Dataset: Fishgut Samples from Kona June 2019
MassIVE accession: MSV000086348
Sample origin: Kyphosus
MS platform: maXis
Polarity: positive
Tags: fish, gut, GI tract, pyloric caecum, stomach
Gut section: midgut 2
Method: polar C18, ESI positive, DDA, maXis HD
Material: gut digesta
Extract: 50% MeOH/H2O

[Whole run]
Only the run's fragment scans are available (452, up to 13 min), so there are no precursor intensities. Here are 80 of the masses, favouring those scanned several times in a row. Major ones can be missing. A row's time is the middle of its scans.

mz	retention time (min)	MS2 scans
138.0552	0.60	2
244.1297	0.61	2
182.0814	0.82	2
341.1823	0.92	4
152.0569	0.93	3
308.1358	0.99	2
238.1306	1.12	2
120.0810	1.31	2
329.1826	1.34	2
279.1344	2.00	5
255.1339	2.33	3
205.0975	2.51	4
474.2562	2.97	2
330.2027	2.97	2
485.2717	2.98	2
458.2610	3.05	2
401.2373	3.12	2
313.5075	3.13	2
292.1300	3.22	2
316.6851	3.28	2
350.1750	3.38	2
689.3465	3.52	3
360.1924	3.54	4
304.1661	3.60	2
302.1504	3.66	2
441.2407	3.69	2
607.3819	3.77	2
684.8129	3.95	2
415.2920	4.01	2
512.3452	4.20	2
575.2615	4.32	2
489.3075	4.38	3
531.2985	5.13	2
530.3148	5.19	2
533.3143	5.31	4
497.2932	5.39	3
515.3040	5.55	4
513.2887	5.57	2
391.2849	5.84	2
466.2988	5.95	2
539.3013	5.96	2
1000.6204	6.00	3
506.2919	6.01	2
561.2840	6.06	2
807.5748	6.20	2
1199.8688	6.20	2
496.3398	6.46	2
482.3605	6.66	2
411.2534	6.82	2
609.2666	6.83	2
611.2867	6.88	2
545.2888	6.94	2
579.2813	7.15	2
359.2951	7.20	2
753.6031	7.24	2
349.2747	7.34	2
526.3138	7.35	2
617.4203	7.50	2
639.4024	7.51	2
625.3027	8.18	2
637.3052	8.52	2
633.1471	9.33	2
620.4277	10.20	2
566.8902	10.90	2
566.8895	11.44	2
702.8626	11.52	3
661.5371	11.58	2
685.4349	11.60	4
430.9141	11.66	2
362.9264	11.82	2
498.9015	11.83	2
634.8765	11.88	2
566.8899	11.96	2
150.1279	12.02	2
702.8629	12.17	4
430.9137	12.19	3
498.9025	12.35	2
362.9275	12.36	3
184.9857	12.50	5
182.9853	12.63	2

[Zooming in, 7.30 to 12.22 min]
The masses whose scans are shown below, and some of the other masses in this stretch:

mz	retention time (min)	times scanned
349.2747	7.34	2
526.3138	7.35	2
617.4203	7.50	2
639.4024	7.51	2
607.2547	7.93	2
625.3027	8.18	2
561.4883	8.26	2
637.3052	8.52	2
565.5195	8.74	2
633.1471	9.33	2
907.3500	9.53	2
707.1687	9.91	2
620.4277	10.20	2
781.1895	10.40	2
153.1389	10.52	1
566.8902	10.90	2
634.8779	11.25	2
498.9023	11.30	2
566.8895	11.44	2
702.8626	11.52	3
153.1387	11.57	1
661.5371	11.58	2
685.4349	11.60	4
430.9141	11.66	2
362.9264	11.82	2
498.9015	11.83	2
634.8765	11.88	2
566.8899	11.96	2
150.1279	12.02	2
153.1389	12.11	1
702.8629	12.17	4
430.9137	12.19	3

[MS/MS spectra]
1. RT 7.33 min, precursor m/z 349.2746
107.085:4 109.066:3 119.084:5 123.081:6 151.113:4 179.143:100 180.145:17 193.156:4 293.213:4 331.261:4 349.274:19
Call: Ion C22H37O3+, likely [M+H]+ of C22H36O3; structure open. This scan alone may not settle the call.
Annotated peaks:
m/z 349.274 C22H37O3+ (precursor)
m/z 293.213 C18H29O3+ (C4H8 lost)
m/z 179.143 C12H19O+
m/z 123.081 C8H11O+

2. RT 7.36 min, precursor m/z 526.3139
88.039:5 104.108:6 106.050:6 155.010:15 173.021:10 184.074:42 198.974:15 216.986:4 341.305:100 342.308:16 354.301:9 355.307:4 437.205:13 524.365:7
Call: Tentatively the lipid LPS 18:0 (C24H48NO9P, [M+H]+).
Annotated peaks:
m/z 354.301 C21H40NO3+
m/z 341.305 C21H41O3+
m/z 184.074 C5H15NO4P+
m/z 173.021 C3H10O6P+
m/z 155.010 C3H8O5P+
m/z 106.050 C3H8NO3+
m/z 104.108 C5H14NO+
m/z 88.039 C3H6NO2+

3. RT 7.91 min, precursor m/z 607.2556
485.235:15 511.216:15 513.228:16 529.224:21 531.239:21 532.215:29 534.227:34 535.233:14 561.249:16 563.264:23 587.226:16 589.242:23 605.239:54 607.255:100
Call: Ion C35H35N4O6+, likely [M+H]+ of C35H34N4O6; structure open. Class: Tetrapyrroles and derivatives.
Annotated peaks:
m/z 607.255 C35H35N4O6+ (precursor)
m/z 563.264 C34H35N4O4+ (CO2 lost)
m/z 561.249 C34H33N4O4+ (CH2O2 lost)
m/z 531.239 C33H31N4O3+ (C2H4O3 lost)
m/z 529.224 C33H29N4O3+ (C2H6O3 lost)
m/z 485.235 C32H29N4O+
Ranked candidates for C35H34N4O6 [M+H]+:
C=Cc1c(C)c2cc3nc(cc4[nH]c(cc5nc(cc1[nH]2)C(C)=C5CCC(=O)O)c(C)c4C=CC(=O)O)C(CCC(=O)O)=C3C: 0.29
C=CC1=C(C)C2=NC1=CC1=NC(=CC3=NC(=C(CC(=O)OC)C4=NC(=C2)C(C)=C4CCC(=O)O)C(C(=O)O)=C3C)C(CC)=C1C (in silico): 0.05
not listed: 0.66

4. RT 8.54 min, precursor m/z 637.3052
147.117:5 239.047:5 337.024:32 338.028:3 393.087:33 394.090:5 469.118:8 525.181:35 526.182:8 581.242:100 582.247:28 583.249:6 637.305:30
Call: Ion formula probably C33H51O8P2+.
Annotated peaks:
m/z 637.305 C33H51O8P2+ (precursor)
m/z 581.242 C29H43O8P2+ (C4H8 lost)
m/z 525.181 C25H35O8P2+
m/z 469.118 C21H27O8P2+
m/z 393.087 C15H23O8P2+
m/z 337.024 C11H15O8P2+
m/z 239.047 C11H12O4P+
m/z 147.117 C11H15+
Ranked candidates for C33H50O8P2 [M+H]+:
CC(C)(C)c1ccc(OP2(=O)OCC3(CO2)COP(=O)(Oc2ccc(C(C)(C)C)cc2C(C)(C)C)OC3)c(C(C)(C)C)c1: 0.47
not listed: 0.53

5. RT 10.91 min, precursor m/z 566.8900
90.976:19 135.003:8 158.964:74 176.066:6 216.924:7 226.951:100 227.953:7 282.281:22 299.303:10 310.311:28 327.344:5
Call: Reads as salt cluster ion.

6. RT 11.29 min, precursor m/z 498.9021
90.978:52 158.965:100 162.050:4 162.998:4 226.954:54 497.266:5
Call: Reads as salt cluster ion.

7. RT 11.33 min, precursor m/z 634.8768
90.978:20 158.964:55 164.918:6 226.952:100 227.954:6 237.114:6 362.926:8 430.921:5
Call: Reads as salt cluster ion.

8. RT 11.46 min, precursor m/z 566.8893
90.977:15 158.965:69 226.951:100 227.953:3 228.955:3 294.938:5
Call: Reads as salt cluster ion.

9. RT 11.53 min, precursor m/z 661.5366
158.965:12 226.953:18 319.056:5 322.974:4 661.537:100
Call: Reads as inorganic or metal-containing ion.

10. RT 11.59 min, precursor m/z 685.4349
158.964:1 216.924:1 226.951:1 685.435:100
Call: Ion formula probably C42H63NaO4P+. This ion alone may not settle the call.

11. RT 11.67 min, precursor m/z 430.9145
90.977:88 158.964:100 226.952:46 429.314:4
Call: Reads as salt cluster ion.

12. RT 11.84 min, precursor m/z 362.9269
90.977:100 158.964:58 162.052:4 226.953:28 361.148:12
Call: Reads as salt cluster ion.

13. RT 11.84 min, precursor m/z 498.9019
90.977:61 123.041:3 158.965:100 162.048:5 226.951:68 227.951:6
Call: Reads as salt cluster ion.

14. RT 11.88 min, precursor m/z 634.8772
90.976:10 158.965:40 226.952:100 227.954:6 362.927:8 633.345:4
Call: Reads as salt cluster ion.

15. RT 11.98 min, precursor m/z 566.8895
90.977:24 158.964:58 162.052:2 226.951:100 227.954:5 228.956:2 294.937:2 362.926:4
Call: Reads as salt cluster ion.

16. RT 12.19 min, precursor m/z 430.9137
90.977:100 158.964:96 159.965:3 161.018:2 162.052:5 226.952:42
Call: Reads as salt cluster ion.

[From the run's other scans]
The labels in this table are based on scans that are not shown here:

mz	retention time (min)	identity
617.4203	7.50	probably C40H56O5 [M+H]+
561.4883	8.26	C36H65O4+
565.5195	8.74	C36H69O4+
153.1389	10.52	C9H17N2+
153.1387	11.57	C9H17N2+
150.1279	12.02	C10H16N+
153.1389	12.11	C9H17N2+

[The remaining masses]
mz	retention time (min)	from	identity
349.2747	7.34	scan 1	probably C22H36O3 [M+H]+
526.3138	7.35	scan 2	tentatively LPS 18:0, C24H48NO9P [M+H]+
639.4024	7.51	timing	probably [M+Na]+ of the molecule that gives 617.4203 (C40H56O5)
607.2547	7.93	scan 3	probably C35H34N4O6 [M+H]+
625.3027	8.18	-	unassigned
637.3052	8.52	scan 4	tentatively C33H51O8P2+
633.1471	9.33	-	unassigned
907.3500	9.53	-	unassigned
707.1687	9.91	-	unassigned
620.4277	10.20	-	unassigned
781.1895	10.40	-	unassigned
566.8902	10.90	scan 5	probably a salt cluster ion
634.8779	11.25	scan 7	probably a salt cluster ion
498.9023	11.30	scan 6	probably a salt cluster ion
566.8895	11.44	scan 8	probably a salt cluster ion
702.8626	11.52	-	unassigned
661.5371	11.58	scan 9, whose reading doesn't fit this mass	unassigned
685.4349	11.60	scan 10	tentatively C42H63NaO4P+
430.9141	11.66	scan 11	probably a salt cluster ion
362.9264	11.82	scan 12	probably a salt cluster ion
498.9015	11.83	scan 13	probably a salt cluster ion
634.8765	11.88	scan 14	probably a salt cluster ion
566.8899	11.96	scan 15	probably a salt cluster ion
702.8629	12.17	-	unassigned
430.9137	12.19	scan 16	probably a salt cluster ion

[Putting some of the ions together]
- At 7.50 min, 2 masses probably come from one molecule, C40H56O5: 617.4203 [M+H]+ and 639.4024 [M+Na]+.